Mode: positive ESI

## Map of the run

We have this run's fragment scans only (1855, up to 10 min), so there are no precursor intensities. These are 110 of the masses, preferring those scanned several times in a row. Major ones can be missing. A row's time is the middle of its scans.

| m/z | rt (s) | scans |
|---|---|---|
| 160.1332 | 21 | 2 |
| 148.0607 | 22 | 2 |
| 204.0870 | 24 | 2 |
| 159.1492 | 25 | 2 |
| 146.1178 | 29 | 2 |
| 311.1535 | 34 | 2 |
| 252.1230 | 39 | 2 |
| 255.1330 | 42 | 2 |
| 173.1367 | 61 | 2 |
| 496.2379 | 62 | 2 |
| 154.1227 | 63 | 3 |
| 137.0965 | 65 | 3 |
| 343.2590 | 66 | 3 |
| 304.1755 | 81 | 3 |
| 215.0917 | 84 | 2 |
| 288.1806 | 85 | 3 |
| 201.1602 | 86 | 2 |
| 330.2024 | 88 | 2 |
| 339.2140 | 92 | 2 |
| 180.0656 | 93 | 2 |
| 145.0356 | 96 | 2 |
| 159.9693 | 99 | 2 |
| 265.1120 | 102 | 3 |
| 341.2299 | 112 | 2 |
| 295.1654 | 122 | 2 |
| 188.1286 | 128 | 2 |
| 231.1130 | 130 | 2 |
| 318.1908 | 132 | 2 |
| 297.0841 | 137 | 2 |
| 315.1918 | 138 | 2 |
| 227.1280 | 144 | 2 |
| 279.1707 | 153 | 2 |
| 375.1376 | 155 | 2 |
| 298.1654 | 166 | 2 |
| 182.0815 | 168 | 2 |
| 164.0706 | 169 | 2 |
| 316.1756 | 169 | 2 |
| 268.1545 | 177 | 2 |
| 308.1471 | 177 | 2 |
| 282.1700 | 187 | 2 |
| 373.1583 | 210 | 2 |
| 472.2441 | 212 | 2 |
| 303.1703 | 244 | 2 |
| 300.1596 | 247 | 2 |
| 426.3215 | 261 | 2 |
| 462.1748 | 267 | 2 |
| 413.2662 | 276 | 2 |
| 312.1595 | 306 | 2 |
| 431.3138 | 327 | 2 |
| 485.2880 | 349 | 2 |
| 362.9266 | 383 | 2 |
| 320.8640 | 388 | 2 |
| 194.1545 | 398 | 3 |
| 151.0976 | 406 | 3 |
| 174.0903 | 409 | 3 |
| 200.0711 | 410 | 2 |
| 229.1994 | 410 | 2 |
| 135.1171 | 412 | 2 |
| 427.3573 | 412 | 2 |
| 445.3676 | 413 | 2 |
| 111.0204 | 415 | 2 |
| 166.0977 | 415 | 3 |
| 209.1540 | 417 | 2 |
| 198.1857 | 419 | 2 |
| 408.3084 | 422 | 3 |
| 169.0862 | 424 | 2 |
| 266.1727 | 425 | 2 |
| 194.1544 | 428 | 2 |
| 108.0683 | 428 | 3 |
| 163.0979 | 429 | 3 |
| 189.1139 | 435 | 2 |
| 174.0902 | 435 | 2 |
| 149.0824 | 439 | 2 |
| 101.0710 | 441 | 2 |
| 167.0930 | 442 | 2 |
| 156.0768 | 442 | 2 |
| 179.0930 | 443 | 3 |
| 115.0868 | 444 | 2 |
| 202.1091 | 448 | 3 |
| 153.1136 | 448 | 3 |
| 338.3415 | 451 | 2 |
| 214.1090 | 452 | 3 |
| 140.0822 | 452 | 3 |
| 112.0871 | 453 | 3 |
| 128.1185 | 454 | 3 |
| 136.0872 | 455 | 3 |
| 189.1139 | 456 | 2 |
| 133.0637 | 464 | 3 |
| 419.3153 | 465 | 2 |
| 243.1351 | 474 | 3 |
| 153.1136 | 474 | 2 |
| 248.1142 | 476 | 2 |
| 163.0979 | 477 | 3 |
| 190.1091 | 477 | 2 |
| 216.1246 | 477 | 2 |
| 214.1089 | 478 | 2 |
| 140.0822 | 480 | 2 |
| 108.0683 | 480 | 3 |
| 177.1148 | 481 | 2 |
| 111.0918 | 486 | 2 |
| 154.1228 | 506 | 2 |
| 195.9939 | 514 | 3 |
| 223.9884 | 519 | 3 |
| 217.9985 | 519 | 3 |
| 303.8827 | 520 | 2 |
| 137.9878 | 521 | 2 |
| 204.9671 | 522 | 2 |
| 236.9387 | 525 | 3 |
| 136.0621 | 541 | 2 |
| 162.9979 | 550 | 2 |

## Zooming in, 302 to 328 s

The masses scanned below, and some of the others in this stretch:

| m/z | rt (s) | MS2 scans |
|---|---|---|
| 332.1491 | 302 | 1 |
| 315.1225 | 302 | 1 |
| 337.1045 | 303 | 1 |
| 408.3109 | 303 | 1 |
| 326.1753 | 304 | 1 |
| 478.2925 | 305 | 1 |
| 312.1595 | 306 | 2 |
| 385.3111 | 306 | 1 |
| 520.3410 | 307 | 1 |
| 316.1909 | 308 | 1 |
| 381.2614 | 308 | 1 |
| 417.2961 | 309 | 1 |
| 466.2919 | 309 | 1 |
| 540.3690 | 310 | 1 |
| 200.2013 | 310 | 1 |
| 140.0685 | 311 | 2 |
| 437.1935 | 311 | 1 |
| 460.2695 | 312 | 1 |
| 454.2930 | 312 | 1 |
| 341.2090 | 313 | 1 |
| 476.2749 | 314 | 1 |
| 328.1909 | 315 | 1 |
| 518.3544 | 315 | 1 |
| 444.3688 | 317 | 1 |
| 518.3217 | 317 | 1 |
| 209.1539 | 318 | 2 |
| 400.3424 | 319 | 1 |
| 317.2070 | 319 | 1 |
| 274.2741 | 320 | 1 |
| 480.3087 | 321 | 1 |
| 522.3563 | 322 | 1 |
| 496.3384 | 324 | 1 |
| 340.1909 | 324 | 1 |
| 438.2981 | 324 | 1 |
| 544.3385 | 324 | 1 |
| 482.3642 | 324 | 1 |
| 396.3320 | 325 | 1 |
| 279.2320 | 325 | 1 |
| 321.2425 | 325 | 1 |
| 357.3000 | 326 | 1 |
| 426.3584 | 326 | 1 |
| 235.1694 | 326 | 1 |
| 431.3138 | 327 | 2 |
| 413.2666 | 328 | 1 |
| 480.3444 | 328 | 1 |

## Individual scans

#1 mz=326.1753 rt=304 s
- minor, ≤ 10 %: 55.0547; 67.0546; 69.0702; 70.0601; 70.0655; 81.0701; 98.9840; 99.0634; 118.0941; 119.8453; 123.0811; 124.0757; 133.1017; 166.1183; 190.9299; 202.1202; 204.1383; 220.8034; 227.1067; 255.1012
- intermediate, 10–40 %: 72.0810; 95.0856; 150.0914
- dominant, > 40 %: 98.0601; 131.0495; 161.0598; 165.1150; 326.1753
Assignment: Composition C20H24NO3+; not identified further. Estimated probability 1.00.
Peak formulas, by exact mass: 326.1753 = precursor | 255.1012 = C16H15O3+ (C4H9N lost) | 227.1067 = C15H15O2+ (C5H9NO lost) | 204.1383 = C13H18NO+ (C7H6O2 lost) | 165.1150 = C10H15NO+• | 161.0598 = C10H9O2+ (C10H15NO lost) | 150.0914 = C9H12NO+ (C11H12O2 lost) | 133.1017 = C10H13+ (C10H11NO3 lost) | 131.0495 = C9H7O+ (C11H17NO2 lost) | 124.0757 = C7H10NO+ | 123.0811 = C8H11O+ | 98.0601 = C5H8NO+ | 95.0856 = C7H11+ | 81.0701 = C6H9+ | 72.0810 = C4H10N+ | 70.0655 = C4H8N+ | 69.0702 = C5H9+ | 67.0546 = C5H7+

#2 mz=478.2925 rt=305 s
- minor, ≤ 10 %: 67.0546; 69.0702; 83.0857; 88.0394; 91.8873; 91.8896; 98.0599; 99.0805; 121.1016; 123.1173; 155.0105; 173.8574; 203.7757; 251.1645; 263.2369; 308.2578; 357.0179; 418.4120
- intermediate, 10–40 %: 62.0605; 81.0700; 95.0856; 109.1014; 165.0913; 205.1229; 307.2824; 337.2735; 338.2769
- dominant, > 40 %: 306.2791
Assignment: Level 3: LPE 18:2 | C23H44NO7P | [M+H]+. Double-bond position and branching are not determined.
Peak formulas, by exact mass: 337.2735 = C21H37O3+ (C2H8NO4P lost) | 306.2791 = C20H36NO+ (C3H9O6P lost) | 263.2369 = C18H31O+ | 251.1645 = C15H23O3+ | 205.1229 = C13H17O2+ | 165.0913 = C10H13O2+ | 155.0105 = C3H8O5P+ | 123.1173 = C9H15+ | 121.1016 = C9H13+ | 109.1014 = C8H13+ | 99.0805 = C6H11O+ | 98.0599 = C5H8NO+ | 95.0856 = C7H11+ | 88.0394 = C3H6NO2+ | 83.0857 = C6H11+ | 81.0700 = C6H9+ | 69.0702 = C5H9+ | 67.0546 = C5H7+ | 62.0605 = C2H8NO+

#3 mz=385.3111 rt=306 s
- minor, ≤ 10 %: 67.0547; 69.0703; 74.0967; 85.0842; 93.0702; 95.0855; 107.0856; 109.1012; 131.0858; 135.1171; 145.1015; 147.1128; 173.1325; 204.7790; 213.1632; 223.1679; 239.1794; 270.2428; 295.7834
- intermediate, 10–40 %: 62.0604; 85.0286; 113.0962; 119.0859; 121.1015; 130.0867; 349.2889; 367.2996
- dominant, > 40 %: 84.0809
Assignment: Low-mass fragments fit 173.1325 C13H17+, 147.1128 C6H15N2O2+, 145.1015 C11H13+, 135.1171 C10H15+, 131.0858 C10H11+, 130.0867 C6H12NO2+, 121.1015 C9H13+, 119.0859 C9H11+, 113.0962 C7H13O+, 109.1012 C8H13+, 107.0856 C8H11+, 95.0855 C7H11+, 93.0702 C7H9+, 85.0286 C4H5O2+, 84.0809 C5H10N+, 74.0967 C4H12N+, 69.0703 C5H9+, 67.0547 C5H7+, 62.0604 C2H8NO+. Often a marker: 84.0809 (lysine or pipecolate immonium); isomers are possible.

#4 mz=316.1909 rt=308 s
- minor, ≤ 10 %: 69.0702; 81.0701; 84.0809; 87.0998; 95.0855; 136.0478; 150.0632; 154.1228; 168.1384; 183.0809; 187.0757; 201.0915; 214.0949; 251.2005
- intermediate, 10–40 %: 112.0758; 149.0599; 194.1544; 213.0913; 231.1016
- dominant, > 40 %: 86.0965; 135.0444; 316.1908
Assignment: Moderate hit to piperettine, O=C(CCCCC=Cc1ccc2c(c1)OCO2)N1CCCCC1; C19H25NO3 as [M+H]+. The formula is firmer than the structure.
Peak formulas, by exact mass: 316.1908 = precursor | 231.1016 = C14H15O3+ (C5H11N lost) | 213.0913 = C14H13O2+ (C5H13NO lost) | 194.1544 = C12H20NO+ (C7H6O2 lost) | 187.0757 = C12H11O2+ (C7H15NO lost) | 135.0444 = C8H7O2+ (C11H19NO lost) | 112.0758 = C6H10NO+ | 86.0965 = C5H12N+ | 84.0809 = C5H10N+ | 81.0701 = C6H9+

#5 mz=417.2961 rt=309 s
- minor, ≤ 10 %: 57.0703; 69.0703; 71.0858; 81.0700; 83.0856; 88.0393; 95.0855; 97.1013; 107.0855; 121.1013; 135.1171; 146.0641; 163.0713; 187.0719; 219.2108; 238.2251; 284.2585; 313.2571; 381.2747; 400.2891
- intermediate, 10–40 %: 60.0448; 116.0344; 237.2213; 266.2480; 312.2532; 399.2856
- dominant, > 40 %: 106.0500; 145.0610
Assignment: Likely formula C21H40N2O6 ([M+H]+, ion C21H41N2O6+). Estimated probability 1.00.
Ranked candidates for C21H40N2O6 [M+H]+: CCCCCCCCCCCCCC(O)CC(=O)NCC(=O)NC(CO)C(=O)O (in silico) (0.15) | CC(C)CCCCCCCCCCC(O)CC(=O)NCC(=O)NC(CO)C(=O)O (in silico) (0.06) | something else (0.79)
Peak formulas, by exact mass: 399.2856 = C21H39N2O5+ (H2O lost) | 381.2747 = C21H37N2O4+ (2 H2O lost) | 312.2532 = C18H34NO3+ (C3H7NO3 lost) | 284.2585 = C17H34NO2+ (C4H7NO4 lost) | 266.2480 = C17H32NO+ (C4H9NO5 lost) | 237.2213 = C16H29O+ (C5H12N2O5 lost) | 187.0719 = C7H11N2O4+ | 163.0713 = C5H11N2O4+ | 145.0610 = C5H9N2O3+ | 116.0344 = C4H6NO3+ | 106.0500 = C3H8NO3+ | 97.1013 = C7H13+ | 88.0393 = C3H6NO2+ | 83.0856 = C6H11+ | 69.0703 = C5H9+ | 60.0448 = C2H6NO+

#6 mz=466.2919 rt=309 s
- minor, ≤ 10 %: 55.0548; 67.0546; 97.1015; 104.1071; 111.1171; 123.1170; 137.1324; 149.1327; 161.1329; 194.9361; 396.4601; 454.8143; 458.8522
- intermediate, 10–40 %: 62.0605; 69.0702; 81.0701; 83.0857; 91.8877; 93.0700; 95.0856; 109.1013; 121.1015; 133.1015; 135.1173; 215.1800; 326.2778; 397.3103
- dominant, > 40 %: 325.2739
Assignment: Lipid: LPE 17:1 (C22H44NO7P, [M+H]+).
Peak formulas, by exact mass: 325.2739 = C20H37O3+ (C2H8NO4P lost) | 215.1800 = C16H23+ | 161.1329 = C12H17+ | 149.1327 = C11H17+ | 137.1324 = C10H17+ | 135.1173 = C10H15+ | 133.1015 = C10H13+ | 123.1170 = C9H15+ | 121.1015 = C9H13+ | 111.1171 = C8H15+ | 109.1013 = C8H13+ | 97.1015 = C7H13+ | 95.0856 = C7H11+ | 93.0700 = C7H9+ | 83.0857 = C6H11+ | 81.0701 = C6H9+ | 69.0702 = C5H9+ | 67.0546 = C5H7+ | 62.0605 = C2H8NO+ | 55.0548 = C4H7+

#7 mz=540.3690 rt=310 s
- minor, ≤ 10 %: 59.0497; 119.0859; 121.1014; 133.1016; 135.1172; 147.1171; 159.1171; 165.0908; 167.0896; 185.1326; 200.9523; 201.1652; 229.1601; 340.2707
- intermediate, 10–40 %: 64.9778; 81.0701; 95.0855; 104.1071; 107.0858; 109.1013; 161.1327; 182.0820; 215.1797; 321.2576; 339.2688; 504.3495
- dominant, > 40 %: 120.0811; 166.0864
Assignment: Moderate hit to Phenylalanine conjugated chenodeoxycholic acid, CC(CCC(=O)NC(Cc1ccccc1)C(=O)O)C1CCC2C3C(O)CC4CC(O)CCC4(C)C3CCC12C; C33H49NO5 as [M+H]+. The formula is firmer than the structure. Ambiguous: Phe-HDCA (CC(CCC(=O)NC(Cc1ccccc1)C(=O)O)C1CCC2C3CC(O)C4CC(O)CCC4(C)C3CCC12C) fits too.
Peak formulas, by exact mass: 504.3495 = C33H46NO3+ (2 H2O lost) | 339.2688 = C24H35O+ | 321.2576 = C24H33+ | 215.1797 = C16H23+ | 185.1326 = C14H17+ | 182.0820 = C9H12NO3+ | 166.0864 = C9H12NO2+ | 165.0908 = C10H13O2+ | 161.1327 = C12H17+ | 159.1171 = C12H15+ | 147.1171 = C11H15+ | 135.1172 = C10H15+ | 133.1016 = C10H13+ | 121.1014 = C9H13+ | 120.0811 = C8H10N+ | 119.0859 = C9H11+ | 109.1013 = C8H13+ | 107.0858 = C8H11+ | 104.1071 = C5H14NO+ | 95.0855 = C7H11+ | 81.0701 = C6H9+

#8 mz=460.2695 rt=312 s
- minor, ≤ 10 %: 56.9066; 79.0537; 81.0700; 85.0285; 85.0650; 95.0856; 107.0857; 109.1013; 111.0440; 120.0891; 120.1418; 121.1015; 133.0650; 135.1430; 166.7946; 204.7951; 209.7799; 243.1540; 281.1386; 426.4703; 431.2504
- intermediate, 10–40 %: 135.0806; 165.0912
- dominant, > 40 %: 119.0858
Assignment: Composition C26H38NO6+; not identified further. Estimated probability 0.96.
Peak formulas, by exact mass: 281.1386 = C15H21O5+ (C11H17NO lost) | 165.0912 = C10H13O2+ | 135.0806 = C9H11O+ | 133.0650 = C9H9O+ | 121.1015 = C9H13+ | 119.0858 = C9H11+ | 111.0440 = C6H7O2+ | 109.1013 = C8H13+ | 107.0857 = C8H11+ | 95.0856 = C7H11+ | 85.0650 = C5H9O+ | 81.0700 = C6H9+

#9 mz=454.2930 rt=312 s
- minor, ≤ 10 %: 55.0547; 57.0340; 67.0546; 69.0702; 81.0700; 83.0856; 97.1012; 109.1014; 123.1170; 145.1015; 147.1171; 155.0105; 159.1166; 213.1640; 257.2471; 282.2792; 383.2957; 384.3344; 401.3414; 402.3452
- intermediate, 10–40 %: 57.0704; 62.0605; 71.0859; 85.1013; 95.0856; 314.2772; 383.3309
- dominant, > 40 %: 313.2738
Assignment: Fragments are those of a lysophosphatidylethanolamine. Mass fits LPE 16:0, C21H44NO7P, as [M+H]+.
Peak formulas, by exact mass: 313.2738 = C19H37O3+ (C2H8NO4P lost) | 282.2792 = C18H36NO+ (C3H9O6P lost) | 155.0105 = C3H8O5P+ | 123.1170 = C9H15+ | 109.1014 = C8H13+ | 95.0856 = C7H11+ | 85.1013 = C6H13+ | 83.0856 = C6H11+ | 81.0700 = C6H9+ | 71.0859 = C5H11+ | 69.0702 = C5H9+ | 62.0605 = C2H8NO+ | 57.0704 = C4H9+

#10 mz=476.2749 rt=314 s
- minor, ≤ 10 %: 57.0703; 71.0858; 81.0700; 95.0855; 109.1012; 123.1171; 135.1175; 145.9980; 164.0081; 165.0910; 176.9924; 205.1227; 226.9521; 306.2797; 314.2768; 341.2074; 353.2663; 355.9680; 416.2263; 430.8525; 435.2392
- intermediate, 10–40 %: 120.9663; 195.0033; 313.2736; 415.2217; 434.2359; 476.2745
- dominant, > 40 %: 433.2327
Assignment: Appears at about the same time as scan 9, and together they fit one molecule, C21H44NO7P, as [M+H]+ there and [M+Na]+ here. Tentative: LPE 16:0 (C21H44NO7P, [M+Na]+).
Peak formulas, by exact mass: 476.2745 = precursor | 433.2327 = C19H39NaO7P+ (C2H5N lost) | 415.2217 = C19H37NaO6P+ (C2H7NO lost) | 353.2663 = C19H38NaO4+ (C2H6NO3P lost) | 313.2736 = C19H37O3+ (C2H7NNaO4P lost) | 195.0033 = C3H9NaO6P+ | 176.9924 = C3H7NaO5P+ | 164.0081 = C2H8NNaO4P+ | 145.9980 = C2H6NNaO3P+ | 123.1171 = C9H15+ | 109.1012 = C8H13+ | 95.0855 = C7H11+ | 81.0700 = C6H9+ | 71.0858 = C5H11+ | 57.0703 = C4H9+

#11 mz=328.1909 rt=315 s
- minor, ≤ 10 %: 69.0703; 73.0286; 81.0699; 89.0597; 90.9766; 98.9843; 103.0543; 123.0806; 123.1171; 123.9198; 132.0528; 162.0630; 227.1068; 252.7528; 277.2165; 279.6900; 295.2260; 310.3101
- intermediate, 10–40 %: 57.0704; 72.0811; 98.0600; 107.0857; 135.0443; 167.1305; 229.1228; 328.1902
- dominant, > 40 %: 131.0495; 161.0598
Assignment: Composition C20H26NO3+; not identified further. Estimated probability 1.00.
Peak formulas, by exact mass: 328.1902 = precursor | 229.1228 = C15H17O2+ (C5H9NO lost) | 227.1068 = C15H15O2+ (C5H11NO lost) | 161.0598 = C10H9O2+ (C10H17NO lost) | 135.0443 = C8H7O2+ (C12H19NO lost) | 131.0495 = C9H7O+ (C11H19NO2 lost) | 123.1171 = C9H15+ | 123.0806 = C8H11O+ | 107.0857 = C8H11+ | 103.0543 = C8H7+ | 98.0600 = C5H8NO+ | 81.0699 = C6H9+ | 73.0286 = C3H5O2+ | 72.0811 = C4H10N+ | 69.0703 = C5H9+ | 57.0704 = C4H9+

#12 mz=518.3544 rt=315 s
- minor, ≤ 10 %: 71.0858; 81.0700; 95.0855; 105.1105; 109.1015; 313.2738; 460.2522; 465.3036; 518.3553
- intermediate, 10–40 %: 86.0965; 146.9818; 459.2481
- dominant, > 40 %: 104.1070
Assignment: Low-mass fragments fit 104.1070 C5H14NO+, 86.0965 C5H12N+. Often a marker: 104.1070 (choline); isomers are possible.

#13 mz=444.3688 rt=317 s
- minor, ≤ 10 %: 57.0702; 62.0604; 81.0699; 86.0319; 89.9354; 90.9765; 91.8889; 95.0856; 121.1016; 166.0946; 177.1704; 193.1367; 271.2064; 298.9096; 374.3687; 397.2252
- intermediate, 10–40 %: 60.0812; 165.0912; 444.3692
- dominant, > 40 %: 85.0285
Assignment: Level 3: CAR 18:0;O | C25H49NO5 | [M+H]+. Only the carbons, unsaturation and extra oxygens of the chain are known.
Peak formulas, by exact mass: 444.3692 = precursor | 165.0912 = C10H13O2+ | 121.1016 = C9H13+ | 95.0856 = C7H11+ | 85.0285 = C4H5O2+ | 62.0604 = C2H8NO+ | 60.0812 = C3H10N+

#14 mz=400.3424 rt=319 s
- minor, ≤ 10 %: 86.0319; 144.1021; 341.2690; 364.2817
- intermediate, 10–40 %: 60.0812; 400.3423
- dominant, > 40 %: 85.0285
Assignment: Composition C23H46NO4+; not identified further. Estimated probability 1.00. Likely class: Fatty Acyls.
Peak formulas, by exact mass: 400.3423 = precursor | 341.2690 = C20H37O4+ (C3H9N lost) | 85.0285 = C4H5O2+ | 60.0812 = C3H10N+

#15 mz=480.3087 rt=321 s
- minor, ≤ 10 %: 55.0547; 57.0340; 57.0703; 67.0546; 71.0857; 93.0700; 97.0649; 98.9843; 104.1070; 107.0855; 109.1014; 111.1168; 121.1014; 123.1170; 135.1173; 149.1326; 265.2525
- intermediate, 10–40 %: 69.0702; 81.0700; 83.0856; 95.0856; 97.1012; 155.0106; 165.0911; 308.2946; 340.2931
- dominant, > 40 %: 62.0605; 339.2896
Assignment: Fragments are those of a lysophosphatidylethanolamine. Mass fits LPE 18:1, C23H46NO7P, as [M+H]+.
Peak formulas, by exact mass: 339.2896 = C21H39O3+ (C2H8NO4P lost) | 308.2946 = C20H38NO+ (C3H9O6P lost) | 265.2525 = C18H33O+ | 165.0911 = C10H13O2+ | 155.0106 = C3H8O5P+ | 135.1173 = C10H15+ | 121.1014 = C9H13+ | 109.1014 = C8H13+ | 107.0855 = C8H11+ | 98.9843 = H4O4P+ | 97.1012 = C7H13+ | 97.0649 = C6H9O+ | 95.0856 = C7H11+ | 93.0700 = C7H9+ | 83.0856 = C6H11+ | 81.0700 = C6H9+ | 69.0702 = C5H9+ | 67.0546 = C5H7+ | 62.0605 = C2H8NO+ | 57.0703 = C4H9+ | 55.0547 = C4H7+

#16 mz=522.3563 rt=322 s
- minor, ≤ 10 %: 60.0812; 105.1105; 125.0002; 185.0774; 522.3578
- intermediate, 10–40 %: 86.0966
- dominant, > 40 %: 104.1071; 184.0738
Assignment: Level 3: LPC 18:1 | C26H52NO7P | [M+H]+. The chain is known only by its carbons and double bonds.
Peak formulas, by exact mass: 522.3578 = precursor | 184.0738 = C5H15NO4P+ | 125.0002 = C2H6O4P+ | 104.1071 = C5H14NO+ | 86.0966 = C5H12N+

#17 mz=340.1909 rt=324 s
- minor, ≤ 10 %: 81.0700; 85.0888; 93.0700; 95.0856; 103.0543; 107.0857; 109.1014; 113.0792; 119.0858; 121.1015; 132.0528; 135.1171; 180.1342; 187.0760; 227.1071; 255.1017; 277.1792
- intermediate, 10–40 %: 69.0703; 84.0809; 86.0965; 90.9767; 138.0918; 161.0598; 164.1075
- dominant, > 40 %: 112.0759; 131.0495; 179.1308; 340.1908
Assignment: Composition C21H26NO3+; not identified further. Estimated probability 0.99.
Peak formulas, by exact mass: 340.1908 = precursor | 255.1017 = C16H15O3+ (C5H11N lost) | 227.1071 = C15H15O2+ (C6H11NO lost) | 187.0760 = C12H11O2+ (C9H15NO lost) | 179.1308 = C11H17NO+• | 164.1075 = C10H14NO+ (C11H12O2 lost) | 161.0598 = C10H9O2+ (C11H17NO lost) | 138.0918 = C8H12NO+ | 135.1171 = C10H15+ | 131.0495 = C9H7O+ | 121.1015 = C9H13+ | 119.0858 = C9H11+ | 112.0759 = C6H10NO+ | 109.1014 = C8H13+ | 107.0857 = C8H11+ | 103.0543 = C8H7+ | 95.0856 = C7H11+ | 86.0965 = C5H12N+ | 84.0809 = C5H10N+ | 81.0700 = C6H9+ | 69.0703 = C5H9+

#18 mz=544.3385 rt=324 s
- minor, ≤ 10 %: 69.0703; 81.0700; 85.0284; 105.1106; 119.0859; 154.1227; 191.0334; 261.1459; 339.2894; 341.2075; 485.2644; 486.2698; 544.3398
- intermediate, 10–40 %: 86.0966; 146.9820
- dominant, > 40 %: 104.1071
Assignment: Elutes with scan 16, and the two masses fit one molecule, C26H52NO7P, as [M+H]+ there and [M+Na]+ here. C26H52NO7P, [M+Na]+: LPC 18:1 or an isomer (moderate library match).
Peak formulas, by exact mass: 544.3398 = precursor | 485.2644 = C23H43NaO7P+ (C3H9N lost) | 339.2894 = C21H39O3+ | 146.9820 = C2H5NaO4P+ | 104.1071 = C5H14NO+ | 86.0966 = C5H12N+ | 81.0700 = C6H9+

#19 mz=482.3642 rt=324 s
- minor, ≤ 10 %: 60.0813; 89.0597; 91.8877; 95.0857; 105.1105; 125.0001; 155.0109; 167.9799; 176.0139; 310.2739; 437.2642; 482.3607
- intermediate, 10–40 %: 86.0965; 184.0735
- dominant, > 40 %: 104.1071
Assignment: Low-mass fragments fit 104.1071 C5H14NO+, 86.0965 C5H12N+. Often a marker: 104.1071 (choline); isomers are possible. Formula candidates: C31H48NO3+, score 0.28.

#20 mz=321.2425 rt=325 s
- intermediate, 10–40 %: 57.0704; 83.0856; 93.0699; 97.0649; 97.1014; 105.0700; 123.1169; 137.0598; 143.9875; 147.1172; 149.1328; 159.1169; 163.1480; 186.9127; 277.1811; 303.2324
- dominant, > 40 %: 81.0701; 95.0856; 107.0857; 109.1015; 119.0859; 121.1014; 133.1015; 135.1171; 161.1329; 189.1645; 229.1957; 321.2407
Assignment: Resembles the [M+H]+ spectrum of 2,4,6-Tri-tert-butylphenol (CC(C)(C)c1cc(C(C)(C)C)c(O)c(C(C)(C)C)c1, m/z 263.2369); the precursor differs by +C2H2O2. Likely C20H32O3, observed as [M+H]+. The formula is firmer than the structure.
Peak formulas, by exact mass: 321.2407 = precursor | 303.2324 = C20H31O2+ (H2O lost) | 189.1645 = C14H21+ (C6H12O3 lost) | 163.1480 = C12H19+ (C8H14O3 lost) | 161.1329 = C12H17+ (C8H16O3 lost) | 149.1328 = C11H17+ (C9H16O3 lost) | 147.1172 = C11H15+ (C9H18O3 lost) | 137.0598 = C8H9O2+ (C12H24O lost) | 135.1171 = C10H15+ (C10H18O3 lost) | 133.1015 = C10H13+ (C10H20O3 lost) | 123.1169 = C9H15+ (C11H18O3 lost) | 121.1014 = C9H13+ | 119.0859 = C9H11+ | 109.1015 = C8H13+ | 107.0857 = C8H11+ | 105.0700 = C8H9+ | 95.0856 = C7H11+ | 93.0699 = C7H9+ | 83.0856 = C6H11+ | 81.0701 = C6H9+ | 57.0704 = C4H9+

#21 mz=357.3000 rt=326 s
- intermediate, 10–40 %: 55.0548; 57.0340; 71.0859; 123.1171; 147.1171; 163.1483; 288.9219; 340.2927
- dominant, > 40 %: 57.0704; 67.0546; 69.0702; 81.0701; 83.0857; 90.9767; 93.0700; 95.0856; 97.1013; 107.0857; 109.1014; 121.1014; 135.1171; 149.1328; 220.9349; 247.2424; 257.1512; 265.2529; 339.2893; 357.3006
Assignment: Lipid MG 18:1 (C21H40O4, [M+H]+); chains and positions are not fixed. Estimated probability 0.94.
Peak formulas, by exact mass: 357.3006 = precursor | 339.2893 = C21H39O3+ (H2O lost) | 265.2529 = C18H33O+ (C3H8O3 lost) | 247.2424 = C18H31+ | 163.1483 = C12H19+ | 149.1328 = C11H17+ | 147.1171 = C11H15+ | 135.1171 = C10H15+ | 123.1171 = C9H15+ | 121.1014 = C9H13+ | 109.1014 = C8H13+ | 107.0857 = C8H11+ | 97.1013 = C7H13+ | 95.0856 = C7H11+ | 93.0700 = C7H9+ | 83.0857 = C6H11+ | 81.0701 = C6H9+ | 71.0859 = C5H11+ | 69.0702 = C5H9+ | 67.0546 = C5H7+ | 57.0704 = C4H9+ | 57.0340 = C3H5O+ | 55.0548 = C4H7+

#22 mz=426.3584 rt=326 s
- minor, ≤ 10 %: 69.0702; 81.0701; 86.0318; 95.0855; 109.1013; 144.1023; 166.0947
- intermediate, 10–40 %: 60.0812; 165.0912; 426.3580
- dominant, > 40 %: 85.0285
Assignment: Composition C25H48NO4+; not identified further. Estimated probability 1.00.
Peak formulas, by exact mass: 426.3580 = precursor | 165.0912 = C10H13O2+ | 85.0285 = C4H5O2+ | 81.0701 = C6H9+ | 60.0812 = C3H10N+

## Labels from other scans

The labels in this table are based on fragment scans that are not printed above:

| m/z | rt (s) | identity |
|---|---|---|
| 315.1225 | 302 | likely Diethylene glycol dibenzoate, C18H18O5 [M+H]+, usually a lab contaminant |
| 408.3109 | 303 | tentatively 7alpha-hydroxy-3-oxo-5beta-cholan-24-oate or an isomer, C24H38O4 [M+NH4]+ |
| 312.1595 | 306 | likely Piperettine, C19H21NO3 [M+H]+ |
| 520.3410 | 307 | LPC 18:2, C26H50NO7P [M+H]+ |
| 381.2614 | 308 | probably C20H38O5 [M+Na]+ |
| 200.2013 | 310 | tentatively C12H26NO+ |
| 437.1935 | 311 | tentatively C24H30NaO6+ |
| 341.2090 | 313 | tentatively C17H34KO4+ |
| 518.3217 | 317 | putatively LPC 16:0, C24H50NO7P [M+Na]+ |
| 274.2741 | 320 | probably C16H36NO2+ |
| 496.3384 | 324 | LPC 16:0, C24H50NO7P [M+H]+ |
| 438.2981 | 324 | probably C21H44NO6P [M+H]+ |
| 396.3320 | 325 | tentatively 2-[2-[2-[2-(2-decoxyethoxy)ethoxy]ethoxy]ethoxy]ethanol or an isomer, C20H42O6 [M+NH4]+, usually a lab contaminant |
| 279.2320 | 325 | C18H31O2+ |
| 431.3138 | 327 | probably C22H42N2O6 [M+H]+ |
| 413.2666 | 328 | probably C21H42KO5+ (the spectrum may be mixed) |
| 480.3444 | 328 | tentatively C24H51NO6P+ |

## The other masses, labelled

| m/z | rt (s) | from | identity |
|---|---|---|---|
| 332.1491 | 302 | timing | probably [M+NH4]+ of the molecule that gives 315.1225 (likely Diethylene glycol dibenzoate), usually a lab contaminant |
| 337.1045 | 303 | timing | probably [M+Na]+ of the molecule that gives 315.1225 (likely Diethylene glycol dibenzoate), usually a lab contaminant |
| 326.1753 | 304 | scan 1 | C20H24NO3+ |
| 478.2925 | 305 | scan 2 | LPE 18:2, C23H44NO7P [M+H]+ |
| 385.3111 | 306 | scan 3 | not assigned |
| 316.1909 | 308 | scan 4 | tentatively piperettine or an isomer, C19H25NO3 [M+H]+ |
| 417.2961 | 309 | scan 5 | probably C21H40N2O6 [M+H]+ |
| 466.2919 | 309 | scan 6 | LPE 17:1, C22H44NO7P [M+H]+ |
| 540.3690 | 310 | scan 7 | tentatively Phenylalanine conjugated chenodeoxycholic acid or an isomer, C33H49NO5 [M+H]+ |
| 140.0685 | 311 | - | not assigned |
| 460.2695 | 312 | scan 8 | C26H38NO6+ |
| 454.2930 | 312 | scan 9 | LPE 16:0, C21H44NO7P [M+H]+ |
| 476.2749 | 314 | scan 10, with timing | probably [M+Na]+ of the molecule that gives 454.2930 (LPE 16:0) |
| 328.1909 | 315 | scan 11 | C20H26NO3+ |
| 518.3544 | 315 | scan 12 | not assigned |
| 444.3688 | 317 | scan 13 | CAR 18:0;O, C25H49NO5 [M+H]+ |
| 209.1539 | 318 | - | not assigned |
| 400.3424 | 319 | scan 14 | C23H46NO4+ |
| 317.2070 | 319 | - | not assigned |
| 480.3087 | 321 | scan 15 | LPE 18:1, C23H46NO7P [M+H]+ |
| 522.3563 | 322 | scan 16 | LPC 18:1, C26H52NO7P [M+H]+ |
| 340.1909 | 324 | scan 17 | C21H26NO3+ |
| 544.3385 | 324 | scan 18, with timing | probably [M+Na]+ of the molecule that gives 522.3563 (LPC 18:1) |
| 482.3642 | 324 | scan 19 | not assigned |
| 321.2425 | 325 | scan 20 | probably C20H32O3 [M+H]+ |
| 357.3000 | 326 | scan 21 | MG 18:1, C21H40O4 [M+H]+ |
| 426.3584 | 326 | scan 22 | C25H48NO4+ |
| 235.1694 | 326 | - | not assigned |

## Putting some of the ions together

- At 302 s, 3 masses probably come from one molecule, likely Diethylene glycol dibenzoate (C18H18O5), usually a lab contaminant: 315.1225 [M+H]+, 337.1045 [M+Na]+ and 332.1491 [M+NH4]+.
- At 312 s, 2 masses probably come from one molecule, LPE 16:0 (C21H44NO7P): 454.2930 [M+H]+ and 476.2749 [M+Na]+.
- At 322 s, 2 masses probably come from one molecule, LPC 18:1 (C26H52NO7P): 522.3563 [M+H]+ and 544.3385 [M+Na]+.